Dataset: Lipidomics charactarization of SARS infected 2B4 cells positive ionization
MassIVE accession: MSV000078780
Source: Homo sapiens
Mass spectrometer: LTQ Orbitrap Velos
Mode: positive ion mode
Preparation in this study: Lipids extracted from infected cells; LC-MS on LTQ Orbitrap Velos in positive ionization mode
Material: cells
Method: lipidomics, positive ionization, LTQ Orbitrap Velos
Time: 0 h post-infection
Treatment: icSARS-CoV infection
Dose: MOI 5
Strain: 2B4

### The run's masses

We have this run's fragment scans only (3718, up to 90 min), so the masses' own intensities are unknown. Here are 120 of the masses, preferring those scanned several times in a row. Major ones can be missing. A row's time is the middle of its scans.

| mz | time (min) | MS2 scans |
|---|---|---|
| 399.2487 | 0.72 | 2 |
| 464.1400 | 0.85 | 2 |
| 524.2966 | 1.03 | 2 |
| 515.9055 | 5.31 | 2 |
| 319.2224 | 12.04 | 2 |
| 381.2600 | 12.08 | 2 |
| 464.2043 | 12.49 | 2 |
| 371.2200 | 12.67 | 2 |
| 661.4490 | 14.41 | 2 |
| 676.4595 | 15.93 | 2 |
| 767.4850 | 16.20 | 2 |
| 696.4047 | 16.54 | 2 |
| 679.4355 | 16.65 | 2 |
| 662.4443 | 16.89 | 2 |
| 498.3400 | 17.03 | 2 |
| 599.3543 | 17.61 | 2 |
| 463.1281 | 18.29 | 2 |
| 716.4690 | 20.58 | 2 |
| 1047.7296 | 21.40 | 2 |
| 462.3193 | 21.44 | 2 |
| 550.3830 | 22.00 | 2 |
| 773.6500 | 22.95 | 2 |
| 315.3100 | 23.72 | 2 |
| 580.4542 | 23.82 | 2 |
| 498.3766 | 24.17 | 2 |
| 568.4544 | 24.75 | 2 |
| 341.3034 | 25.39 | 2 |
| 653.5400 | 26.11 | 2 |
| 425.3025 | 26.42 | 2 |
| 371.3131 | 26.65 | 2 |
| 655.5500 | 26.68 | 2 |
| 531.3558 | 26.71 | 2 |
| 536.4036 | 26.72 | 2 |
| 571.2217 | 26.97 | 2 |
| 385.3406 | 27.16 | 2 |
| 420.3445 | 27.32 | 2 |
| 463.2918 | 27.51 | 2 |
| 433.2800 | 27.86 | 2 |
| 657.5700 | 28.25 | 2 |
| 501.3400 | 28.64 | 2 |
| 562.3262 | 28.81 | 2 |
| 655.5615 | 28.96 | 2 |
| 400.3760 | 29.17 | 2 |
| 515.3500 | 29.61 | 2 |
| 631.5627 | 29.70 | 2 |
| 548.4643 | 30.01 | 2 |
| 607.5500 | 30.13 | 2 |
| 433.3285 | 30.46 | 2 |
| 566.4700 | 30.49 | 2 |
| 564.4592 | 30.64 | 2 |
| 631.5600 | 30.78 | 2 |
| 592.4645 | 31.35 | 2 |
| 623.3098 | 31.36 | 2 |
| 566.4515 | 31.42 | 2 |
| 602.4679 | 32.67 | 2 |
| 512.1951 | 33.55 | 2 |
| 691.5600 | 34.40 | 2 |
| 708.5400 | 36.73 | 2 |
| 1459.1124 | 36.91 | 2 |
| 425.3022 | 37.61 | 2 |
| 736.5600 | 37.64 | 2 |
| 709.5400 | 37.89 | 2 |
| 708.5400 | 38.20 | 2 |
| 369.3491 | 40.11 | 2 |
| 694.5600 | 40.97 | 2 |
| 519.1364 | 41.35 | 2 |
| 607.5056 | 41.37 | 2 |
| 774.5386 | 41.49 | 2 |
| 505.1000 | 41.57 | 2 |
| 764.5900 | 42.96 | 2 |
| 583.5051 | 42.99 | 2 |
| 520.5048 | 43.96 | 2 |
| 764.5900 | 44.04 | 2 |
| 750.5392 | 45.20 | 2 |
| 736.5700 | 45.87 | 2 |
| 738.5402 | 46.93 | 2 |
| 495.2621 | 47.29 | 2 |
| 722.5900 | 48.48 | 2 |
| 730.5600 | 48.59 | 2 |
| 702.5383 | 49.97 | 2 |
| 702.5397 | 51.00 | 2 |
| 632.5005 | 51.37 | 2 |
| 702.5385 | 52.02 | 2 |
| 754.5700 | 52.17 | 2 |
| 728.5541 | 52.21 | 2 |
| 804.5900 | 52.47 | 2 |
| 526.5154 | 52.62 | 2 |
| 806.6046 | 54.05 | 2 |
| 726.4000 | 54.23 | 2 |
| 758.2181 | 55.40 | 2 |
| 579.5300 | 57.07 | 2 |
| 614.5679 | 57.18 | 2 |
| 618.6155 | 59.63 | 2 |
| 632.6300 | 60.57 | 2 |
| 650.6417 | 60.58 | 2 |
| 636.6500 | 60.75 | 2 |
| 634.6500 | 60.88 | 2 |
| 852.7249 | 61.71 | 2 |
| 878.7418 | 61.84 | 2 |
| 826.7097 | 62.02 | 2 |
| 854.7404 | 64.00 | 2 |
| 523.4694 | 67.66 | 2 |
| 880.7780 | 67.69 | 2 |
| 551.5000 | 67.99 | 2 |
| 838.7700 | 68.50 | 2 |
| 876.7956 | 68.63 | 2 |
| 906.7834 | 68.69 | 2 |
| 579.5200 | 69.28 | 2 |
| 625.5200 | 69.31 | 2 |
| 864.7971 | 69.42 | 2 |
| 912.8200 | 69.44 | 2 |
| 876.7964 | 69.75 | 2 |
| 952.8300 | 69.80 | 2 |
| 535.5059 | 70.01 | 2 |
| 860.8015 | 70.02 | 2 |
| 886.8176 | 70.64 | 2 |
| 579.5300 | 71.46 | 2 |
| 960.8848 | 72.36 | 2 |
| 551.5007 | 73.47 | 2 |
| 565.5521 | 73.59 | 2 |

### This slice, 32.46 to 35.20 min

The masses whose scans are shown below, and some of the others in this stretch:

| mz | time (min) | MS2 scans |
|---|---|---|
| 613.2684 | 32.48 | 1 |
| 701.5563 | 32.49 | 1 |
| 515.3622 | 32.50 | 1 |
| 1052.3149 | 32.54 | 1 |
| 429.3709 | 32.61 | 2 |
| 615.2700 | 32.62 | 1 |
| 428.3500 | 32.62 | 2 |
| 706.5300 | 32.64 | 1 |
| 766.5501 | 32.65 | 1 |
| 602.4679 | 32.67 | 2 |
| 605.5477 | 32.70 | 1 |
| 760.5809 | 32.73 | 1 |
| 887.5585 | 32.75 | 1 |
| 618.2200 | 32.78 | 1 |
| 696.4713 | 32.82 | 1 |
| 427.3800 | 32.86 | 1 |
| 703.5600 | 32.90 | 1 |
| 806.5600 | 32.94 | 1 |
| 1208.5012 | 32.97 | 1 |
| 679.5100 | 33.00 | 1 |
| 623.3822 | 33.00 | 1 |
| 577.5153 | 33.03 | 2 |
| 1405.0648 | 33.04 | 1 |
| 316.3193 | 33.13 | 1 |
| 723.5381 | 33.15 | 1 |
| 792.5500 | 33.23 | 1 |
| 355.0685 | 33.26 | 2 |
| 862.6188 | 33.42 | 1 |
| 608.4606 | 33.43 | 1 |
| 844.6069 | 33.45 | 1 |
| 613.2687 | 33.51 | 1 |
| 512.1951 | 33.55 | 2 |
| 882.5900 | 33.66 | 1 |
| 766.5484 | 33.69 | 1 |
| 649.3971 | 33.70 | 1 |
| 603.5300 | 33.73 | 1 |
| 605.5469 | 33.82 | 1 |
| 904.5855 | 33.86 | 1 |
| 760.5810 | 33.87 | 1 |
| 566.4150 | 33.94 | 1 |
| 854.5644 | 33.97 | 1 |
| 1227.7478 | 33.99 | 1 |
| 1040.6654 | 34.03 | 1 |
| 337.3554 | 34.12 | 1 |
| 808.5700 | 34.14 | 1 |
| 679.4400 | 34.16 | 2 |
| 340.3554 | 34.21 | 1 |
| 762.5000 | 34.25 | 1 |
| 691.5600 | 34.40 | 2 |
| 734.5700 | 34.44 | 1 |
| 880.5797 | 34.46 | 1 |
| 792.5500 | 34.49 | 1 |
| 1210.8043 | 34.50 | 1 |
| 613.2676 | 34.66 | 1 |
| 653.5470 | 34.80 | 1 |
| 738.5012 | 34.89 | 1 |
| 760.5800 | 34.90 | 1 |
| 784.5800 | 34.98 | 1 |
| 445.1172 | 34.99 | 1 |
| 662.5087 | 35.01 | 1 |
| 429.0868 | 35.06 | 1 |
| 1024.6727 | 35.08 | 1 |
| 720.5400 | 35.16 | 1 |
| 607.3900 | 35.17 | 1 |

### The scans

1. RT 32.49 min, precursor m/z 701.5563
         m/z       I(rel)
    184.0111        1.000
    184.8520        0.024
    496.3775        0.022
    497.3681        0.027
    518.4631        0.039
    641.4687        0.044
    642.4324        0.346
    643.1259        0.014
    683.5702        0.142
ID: Best ion formula, uncertain: C39H78N2O6P+. A better scan would help confirm this.

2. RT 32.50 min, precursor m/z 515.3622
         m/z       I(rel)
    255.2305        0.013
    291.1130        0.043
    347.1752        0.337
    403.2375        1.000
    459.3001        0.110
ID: Neutral losses: C4H8 to 459.3001. Peaks explained: 459.3001 C28H44O3P+, 403.2375 C24H36O3P+, 347.1752 C20H28O3P+, 291.1130 C16H20O3P+. Tentatively Irgafos 38, CCOP(Oc1c(C)cc(C(C)(C)C)cc1C(C)(C)C)Oc1c(C)cc(C(C)(C)C)cc1C(C)(C)C or a related isomer (C32H51O3P, [M+H]+). Confidence 0.52.
Ranked candidates for C32H51O3P [M+H]+:
0.21 Irgafos 38, CCOP(Oc1c(C)cc(C(C)(C)C)cc1C(C)(C)C)Oc1c(C)cc(C(C)(C)C)cc1C(C)(C)C
0.07 CCCCOP(Oc1ccc(C(C)(C)C)cc1C(C)(C)C)Oc1ccc(C(C)(C)C)cc1C(C)(C)C (in silico)
0.07 tert-butyl bis(2,4-ditert-butylphenyl) phosphite, CC(C)(C)OP(Oc1ccc(C(C)(C)C)cc1C(C)(C)C)Oc1ccc(C(C)(C)C)cc1C(C)(C)C
0.65 something else

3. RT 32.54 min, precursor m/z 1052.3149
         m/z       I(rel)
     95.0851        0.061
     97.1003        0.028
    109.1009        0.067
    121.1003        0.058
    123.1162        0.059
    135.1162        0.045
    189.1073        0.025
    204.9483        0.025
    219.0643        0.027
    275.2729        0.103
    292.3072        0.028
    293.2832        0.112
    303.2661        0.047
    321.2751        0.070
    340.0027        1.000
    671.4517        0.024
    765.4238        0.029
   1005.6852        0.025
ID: Fragments with one fitting formula: 123.1162 C9H15+, 121.1003 C9H13+, 109.1009 C8H13+, 95.0851 C7H11+.

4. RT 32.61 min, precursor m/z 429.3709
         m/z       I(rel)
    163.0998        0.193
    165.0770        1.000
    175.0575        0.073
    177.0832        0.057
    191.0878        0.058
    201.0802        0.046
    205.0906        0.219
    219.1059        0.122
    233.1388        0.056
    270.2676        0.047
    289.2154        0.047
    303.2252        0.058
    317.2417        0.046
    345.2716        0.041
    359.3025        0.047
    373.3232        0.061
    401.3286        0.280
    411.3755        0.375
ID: Best ion formula, uncertain: C29H49O2+. A better scan would help confirm this. Much of the strong signal is not assigned to this ion.

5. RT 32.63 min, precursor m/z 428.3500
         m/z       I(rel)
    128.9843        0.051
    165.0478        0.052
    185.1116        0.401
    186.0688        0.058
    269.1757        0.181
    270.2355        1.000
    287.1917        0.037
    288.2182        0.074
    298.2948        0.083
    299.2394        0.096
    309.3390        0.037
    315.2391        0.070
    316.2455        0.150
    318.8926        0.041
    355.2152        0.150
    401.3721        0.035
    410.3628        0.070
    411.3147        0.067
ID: Best ion formula, uncertain: C28H46NO2+. A better scan would help confirm this.

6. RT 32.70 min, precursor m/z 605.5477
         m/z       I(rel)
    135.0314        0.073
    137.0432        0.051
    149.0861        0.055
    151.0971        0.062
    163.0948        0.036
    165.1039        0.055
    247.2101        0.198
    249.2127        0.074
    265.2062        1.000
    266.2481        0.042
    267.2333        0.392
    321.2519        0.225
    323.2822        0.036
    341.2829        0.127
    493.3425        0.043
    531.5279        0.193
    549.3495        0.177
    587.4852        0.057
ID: Composition C39H73O4+; not identified further. A better scan would help confirm this.

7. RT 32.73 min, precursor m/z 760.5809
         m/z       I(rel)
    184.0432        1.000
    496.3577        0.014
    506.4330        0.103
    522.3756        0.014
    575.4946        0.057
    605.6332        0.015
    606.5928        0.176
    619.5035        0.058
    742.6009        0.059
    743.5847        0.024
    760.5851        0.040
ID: Assigned product ions: 619.5035 C35H72O6P+, 506.4330 C28H61NO4P+. Best ion formula, uncertain: C42H83NO8P+. Confidence 0.53.

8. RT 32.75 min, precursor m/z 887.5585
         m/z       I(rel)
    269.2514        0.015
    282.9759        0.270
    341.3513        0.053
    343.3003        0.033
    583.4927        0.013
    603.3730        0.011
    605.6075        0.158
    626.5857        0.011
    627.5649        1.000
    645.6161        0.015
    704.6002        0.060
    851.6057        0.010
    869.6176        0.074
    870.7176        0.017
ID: Best ion formula, uncertain: C47H84O13P+. A better scan would help confirm this.

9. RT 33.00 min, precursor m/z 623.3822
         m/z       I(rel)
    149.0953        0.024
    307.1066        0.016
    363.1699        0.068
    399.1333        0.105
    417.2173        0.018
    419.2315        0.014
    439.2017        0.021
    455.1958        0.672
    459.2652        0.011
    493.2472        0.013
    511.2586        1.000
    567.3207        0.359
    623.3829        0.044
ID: Neutral losses: C4H8 to 567.3207. Formula candidates: C38H56O5P+ 0.36.

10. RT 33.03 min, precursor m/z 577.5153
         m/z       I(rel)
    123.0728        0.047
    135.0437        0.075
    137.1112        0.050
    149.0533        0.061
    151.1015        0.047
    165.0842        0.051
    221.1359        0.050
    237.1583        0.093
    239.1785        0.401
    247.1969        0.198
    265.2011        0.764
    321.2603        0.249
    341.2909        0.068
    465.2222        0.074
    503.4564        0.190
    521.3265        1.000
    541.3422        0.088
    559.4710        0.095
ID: Composition C37H69O4+; not identified further. A better scan would help confirm this.

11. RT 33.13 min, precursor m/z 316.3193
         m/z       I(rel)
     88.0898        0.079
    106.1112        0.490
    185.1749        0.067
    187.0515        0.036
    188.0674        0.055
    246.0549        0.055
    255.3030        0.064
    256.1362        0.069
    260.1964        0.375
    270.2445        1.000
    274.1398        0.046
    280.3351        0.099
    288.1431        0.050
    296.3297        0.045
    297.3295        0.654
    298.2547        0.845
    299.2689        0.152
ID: Best ion formula, uncertain: C19H42NO2+.

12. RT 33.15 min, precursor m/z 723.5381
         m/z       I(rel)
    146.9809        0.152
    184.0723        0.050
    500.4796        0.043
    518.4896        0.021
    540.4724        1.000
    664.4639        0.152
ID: Neutral losses: C3H9N to 664.4639. Peaks explained: 664.4639 C36H68NNaO6P+, 146.9809 C2H5NaO4P+. A weak lead: SM 34:2;O2, C39H77N2O6P, [M+Na]+. Confidence 0.53.

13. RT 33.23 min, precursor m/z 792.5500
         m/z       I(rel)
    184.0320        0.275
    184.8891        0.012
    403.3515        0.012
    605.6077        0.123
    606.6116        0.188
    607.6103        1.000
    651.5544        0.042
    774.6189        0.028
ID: Best ion formula, uncertain: C45H79NO8P+. A better scan would help confirm this.

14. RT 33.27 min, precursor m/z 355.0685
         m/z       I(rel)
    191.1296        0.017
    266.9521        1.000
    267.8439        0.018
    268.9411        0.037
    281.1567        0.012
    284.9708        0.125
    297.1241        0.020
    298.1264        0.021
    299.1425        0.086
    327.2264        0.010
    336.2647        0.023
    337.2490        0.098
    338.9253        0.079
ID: Reads as siloxane background ion. A better scan would help confirm this. Confidence 0.93.

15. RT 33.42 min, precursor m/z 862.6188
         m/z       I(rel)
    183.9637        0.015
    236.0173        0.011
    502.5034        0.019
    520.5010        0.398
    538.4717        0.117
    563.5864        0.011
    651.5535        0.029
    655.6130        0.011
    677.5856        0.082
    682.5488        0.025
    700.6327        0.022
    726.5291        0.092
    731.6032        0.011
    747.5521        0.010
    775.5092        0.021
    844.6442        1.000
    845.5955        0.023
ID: Best ion formula, uncertain: C46H88NO13+. A better scan would help confirm this. Much of the strong signal is not assigned to this ion.

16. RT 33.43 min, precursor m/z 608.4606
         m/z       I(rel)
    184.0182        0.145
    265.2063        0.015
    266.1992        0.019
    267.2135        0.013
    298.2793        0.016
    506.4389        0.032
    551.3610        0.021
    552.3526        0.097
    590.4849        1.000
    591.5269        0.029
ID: Composition C32H67NO7P+; not identified further. A better scan would help confirm this. Much of the strong signal is not assigned to this ion.

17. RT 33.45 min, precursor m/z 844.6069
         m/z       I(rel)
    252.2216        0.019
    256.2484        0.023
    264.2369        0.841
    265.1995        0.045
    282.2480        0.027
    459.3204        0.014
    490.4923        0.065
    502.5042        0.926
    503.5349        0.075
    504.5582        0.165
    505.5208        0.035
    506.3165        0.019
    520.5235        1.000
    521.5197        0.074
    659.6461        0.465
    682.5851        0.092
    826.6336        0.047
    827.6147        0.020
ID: Composition C46H86NO12+; not identified further. A better scan would help confirm this.

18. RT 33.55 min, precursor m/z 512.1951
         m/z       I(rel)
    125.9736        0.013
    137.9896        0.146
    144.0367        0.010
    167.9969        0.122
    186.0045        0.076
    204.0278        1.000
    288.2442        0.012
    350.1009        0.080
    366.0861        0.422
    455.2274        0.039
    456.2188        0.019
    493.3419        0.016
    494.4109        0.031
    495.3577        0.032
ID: Tentatively globo-H, CC(=O)NC1C(O)OC(CO)C(O)C1OC1OC(CO)C(O)C(O)C1OC1OC(C)C(O)C(O)C1O or a related isomer (C20H35NO15, [M+H-H2O]+). Confidence 0.52. Class: Organooxygen compounds. A better scan would help confirm this.
Ranked candidates for C20H35NO15 [M+H-H2O]+:
0.28 globo-H, CC(=O)NC1C(O)OC(CO)C(O)C1OC1OC(CO)C(O)C(O)C1OC1OC(C)C(O)C(O)C1O
0.07 Glycan Le-X Trisaccharide, CC(=O)NC1C(O)OC(CO)C(OC2OC(CO)C(O)C(O)C2O)C1OC1OC(C)C(O)C(O)C1O
0.05 Glycan Le-A Trisaccharide, CC(=O)NC1C(O)OC(CO)C(OC2OC(C)C(O)C(O)C2O)C1OC1OC(CO)C(O)C(O)C1O
0.60 something else

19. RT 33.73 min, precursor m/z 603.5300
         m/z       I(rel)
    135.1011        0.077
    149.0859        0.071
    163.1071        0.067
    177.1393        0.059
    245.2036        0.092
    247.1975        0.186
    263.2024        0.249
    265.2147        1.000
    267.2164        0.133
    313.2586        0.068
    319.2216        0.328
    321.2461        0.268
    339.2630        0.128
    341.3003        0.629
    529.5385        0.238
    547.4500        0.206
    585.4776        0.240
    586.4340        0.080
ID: Composition C39H71O4+; not identified further. A better scan would help confirm this.

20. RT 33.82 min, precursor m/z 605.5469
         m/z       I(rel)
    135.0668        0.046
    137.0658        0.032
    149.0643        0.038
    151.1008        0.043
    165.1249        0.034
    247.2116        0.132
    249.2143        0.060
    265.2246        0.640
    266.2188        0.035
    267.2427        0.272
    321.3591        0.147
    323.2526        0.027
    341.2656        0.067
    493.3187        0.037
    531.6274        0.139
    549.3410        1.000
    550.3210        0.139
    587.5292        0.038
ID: Composition C39H73O4+; not identified further. A better scan would help confirm this. Much of the strong signal is not assigned to this ion.

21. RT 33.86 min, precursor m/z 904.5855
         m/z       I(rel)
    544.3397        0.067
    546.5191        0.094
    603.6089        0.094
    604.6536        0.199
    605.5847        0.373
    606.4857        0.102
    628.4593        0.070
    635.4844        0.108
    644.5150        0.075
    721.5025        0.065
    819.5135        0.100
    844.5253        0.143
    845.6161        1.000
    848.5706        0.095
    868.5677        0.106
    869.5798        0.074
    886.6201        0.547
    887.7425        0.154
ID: Neutral losses: 2 H2O to 868.5677. Fragment formulas: 868.5677 C47H83NO11P+, 819.5135 C46H76O10P+, 644.5150 C40H71NO3P+, 635.4844 C38H67O7+, 606.4857 C33H69NO6P+, 605.5847 C40H77O3+. Best ion formula, uncertain: C47H87NO13P+.

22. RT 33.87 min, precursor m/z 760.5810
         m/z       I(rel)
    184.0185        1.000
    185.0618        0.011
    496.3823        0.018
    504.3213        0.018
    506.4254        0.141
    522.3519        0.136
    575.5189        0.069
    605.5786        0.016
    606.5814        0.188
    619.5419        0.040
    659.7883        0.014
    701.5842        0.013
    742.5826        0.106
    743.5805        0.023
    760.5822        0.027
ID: Best ion formula, uncertain: C42H83NO8P+. A better scan would help confirm this. Much of the strong signal is not assigned to this ion.

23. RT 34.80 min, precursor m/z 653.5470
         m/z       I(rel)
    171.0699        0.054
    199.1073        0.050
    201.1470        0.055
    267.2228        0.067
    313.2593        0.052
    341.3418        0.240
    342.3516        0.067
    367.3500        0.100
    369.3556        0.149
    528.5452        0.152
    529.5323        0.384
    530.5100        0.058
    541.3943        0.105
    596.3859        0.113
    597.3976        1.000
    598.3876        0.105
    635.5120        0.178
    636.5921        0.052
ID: Best ion formula, uncertain: C41H74NaO4+. Another ion of the same compound would help confirm this. Much of the strong signal is not assigned to this ion.

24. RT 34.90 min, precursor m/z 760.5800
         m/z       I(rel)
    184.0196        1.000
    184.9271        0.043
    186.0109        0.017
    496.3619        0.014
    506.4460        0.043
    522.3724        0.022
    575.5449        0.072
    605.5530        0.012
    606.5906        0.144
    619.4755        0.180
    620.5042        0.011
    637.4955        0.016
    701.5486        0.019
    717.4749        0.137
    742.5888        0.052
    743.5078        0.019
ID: Best ion formula, uncertain: C42H83NO8P+. A better scan would help confirm this.

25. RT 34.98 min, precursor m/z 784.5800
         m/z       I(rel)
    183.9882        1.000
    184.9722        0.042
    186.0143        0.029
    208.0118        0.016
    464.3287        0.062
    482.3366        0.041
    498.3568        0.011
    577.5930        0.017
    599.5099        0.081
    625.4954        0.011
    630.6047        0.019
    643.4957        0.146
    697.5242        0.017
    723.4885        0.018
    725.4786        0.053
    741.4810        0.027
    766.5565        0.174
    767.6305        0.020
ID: Best ion formula, uncertain: C44H83NO8P+. A better scan would help confirm this.

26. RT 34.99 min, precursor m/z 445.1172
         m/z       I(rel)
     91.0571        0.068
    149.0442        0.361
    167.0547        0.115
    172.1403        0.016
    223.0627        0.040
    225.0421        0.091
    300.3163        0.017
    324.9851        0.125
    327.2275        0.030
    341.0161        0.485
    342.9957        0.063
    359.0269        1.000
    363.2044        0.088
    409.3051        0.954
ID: Reads as siloxane background ion. Confidence 0.95.

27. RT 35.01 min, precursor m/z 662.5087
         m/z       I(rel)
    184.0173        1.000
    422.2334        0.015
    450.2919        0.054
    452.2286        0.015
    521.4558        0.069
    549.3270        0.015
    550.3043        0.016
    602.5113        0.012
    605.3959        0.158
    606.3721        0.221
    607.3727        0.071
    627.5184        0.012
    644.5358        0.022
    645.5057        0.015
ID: Best ion formula, uncertain: C36H73NO7P+. A better scan would help confirm this.

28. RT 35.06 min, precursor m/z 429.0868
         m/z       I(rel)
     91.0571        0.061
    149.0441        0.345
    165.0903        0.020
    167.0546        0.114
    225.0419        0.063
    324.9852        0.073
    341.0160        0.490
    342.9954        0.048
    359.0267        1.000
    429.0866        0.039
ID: Reads as siloxane background ion. Confidence 0.95.

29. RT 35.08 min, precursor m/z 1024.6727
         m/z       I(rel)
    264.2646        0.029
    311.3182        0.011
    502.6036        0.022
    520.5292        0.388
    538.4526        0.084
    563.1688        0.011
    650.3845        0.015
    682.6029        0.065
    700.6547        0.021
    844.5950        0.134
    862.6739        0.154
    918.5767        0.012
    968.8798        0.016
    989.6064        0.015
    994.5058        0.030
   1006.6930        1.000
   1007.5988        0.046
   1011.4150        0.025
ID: Best ion formula, uncertain: C52H98NO18+. A better scan would help confirm this. Much of the strong signal is not assigned to this ion.

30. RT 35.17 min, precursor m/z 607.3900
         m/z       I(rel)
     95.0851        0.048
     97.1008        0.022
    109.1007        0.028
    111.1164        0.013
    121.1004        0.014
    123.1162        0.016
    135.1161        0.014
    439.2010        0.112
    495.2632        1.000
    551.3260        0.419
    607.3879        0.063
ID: Fragment formulas: 551.3260 C34H48O4P+, 495.2632 C30H40O4P+. Ion C38H56O4P+, likely [M+H]+ of C38H55O4P; structure open. Confidence 0.85.
Ranked candidates for C38H55O4P [M+H]+:
0.16 CC(C)(C)c1ccc(OP(=O)(Oc2ccc(C(C)(C)C)cc2C(C)(C)C)Oc2ccc(C(C)(C)C)cc2C(C)(C)C)cc1 (in silico)
0.04 (2-tert-butylphenyl) bis(2,4-ditert-butylphenyl) phosphate, CC(C)(C)c1ccc(OP(=O)(Oc2ccccc2C(C)(C)C)Oc2ccc(C(C)(C)C)cc2C(C)(C)C)c(C(C)(C)C)c1
0.80 something else

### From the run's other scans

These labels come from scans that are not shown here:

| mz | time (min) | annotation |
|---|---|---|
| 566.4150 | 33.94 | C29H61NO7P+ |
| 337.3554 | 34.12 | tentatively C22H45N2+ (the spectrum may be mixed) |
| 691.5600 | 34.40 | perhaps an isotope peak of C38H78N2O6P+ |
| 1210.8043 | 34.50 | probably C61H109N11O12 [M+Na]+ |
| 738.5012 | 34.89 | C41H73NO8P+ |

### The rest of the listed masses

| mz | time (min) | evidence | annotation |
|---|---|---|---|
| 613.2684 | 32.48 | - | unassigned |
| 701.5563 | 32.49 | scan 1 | tentatively C39H78N2O6P+ |
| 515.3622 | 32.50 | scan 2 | tentatively Irgafos 38 or an isomer, C32H51O3P [M+H]+, usually a lab contaminant |
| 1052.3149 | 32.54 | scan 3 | unassigned |
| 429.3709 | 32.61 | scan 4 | tentatively C29H49O2+ (the spectrum may be mixed) |
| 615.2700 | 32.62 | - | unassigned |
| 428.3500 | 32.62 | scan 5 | tentatively C28H46NO2+ |
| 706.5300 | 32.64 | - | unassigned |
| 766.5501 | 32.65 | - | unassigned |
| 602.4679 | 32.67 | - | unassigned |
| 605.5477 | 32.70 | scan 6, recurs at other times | probably C39H73O4+ (perhaps background, or a peak's tail) |
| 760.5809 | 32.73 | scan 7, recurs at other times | tentatively C42H83NO8P+ (perhaps background, or a peak's tail) |
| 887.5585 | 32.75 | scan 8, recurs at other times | tentatively C47H84O13P+ (perhaps background, or a peak's tail) |
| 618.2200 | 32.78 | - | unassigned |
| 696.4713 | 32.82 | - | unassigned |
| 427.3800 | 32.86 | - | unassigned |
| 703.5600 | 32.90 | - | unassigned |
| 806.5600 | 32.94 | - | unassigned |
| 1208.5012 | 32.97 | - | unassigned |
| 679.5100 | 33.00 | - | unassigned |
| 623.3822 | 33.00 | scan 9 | unassigned |
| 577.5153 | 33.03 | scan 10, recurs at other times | probably C37H69O4+ (perhaps background, or a peak's tail) |
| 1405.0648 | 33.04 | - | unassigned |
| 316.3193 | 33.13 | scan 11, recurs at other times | tentatively C19H42NO2+ (perhaps background, or a peak's tail) |
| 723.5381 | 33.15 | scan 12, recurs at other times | tentatively SM 34:2;O2, C39H77N2O6P [M+Na]+ (perhaps background, or a peak's tail) |
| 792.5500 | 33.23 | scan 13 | tentatively C45H79NO8P+ |
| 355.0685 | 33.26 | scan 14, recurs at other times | probably a siloxane background ion (perhaps background, or a peak's tail) |
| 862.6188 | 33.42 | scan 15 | tentatively C46H88NO13+ (the spectrum may be mixed) |
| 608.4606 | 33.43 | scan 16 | probably C32H67NO7P+ (the spectrum may be mixed) |
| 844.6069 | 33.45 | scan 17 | probably C46H86NO12+ |
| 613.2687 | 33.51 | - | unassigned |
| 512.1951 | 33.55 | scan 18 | tentatively globo-H or an isomer, C20H35NO15 [M+H-H2O]+ |
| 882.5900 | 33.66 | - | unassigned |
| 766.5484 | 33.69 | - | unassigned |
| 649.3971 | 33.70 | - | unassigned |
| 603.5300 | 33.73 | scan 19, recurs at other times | probably C39H71O4+ (perhaps background, or a peak's tail) |
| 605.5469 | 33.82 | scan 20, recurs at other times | probably C39H73O4+ (the spectrum may be mixed) (perhaps background, or a peak's tail) |
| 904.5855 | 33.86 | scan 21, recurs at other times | tentatively C47H87NO13P+ (perhaps background, or a peak's tail) |
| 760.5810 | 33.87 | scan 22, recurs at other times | tentatively C42H83NO8P+ (the spectrum may be mixed) (perhaps background, or a peak's tail) |
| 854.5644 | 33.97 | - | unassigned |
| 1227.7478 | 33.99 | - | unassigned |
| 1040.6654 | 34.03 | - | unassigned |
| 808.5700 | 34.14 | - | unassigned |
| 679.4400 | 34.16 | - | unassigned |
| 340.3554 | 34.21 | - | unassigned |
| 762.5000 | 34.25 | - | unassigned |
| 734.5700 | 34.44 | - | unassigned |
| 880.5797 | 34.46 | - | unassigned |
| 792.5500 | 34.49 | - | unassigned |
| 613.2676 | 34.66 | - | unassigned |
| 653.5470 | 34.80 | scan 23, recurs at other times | tentatively C41H74NaO4+ (the spectrum may be mixed) (perhaps background, or a peak's tail) |
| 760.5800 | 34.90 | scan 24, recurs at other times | tentatively C42H83NO8P+ (perhaps background, or a peak's tail) |
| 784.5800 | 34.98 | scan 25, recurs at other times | tentatively C44H83NO8P+ (perhaps background, or a peak's tail) |
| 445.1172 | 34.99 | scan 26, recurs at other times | probably a siloxane background ion (perhaps background, or a peak's tail) |
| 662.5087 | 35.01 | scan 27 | tentatively C36H73NO7P+ |
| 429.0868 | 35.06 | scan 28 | probably a siloxane background ion |
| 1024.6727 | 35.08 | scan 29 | tentatively C52H98NO18+ (the spectrum may be mixed) |
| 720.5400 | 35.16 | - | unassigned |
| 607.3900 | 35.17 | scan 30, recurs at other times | probably C38H55O4P [M+H]+ (perhaps background, or a peak's tail) |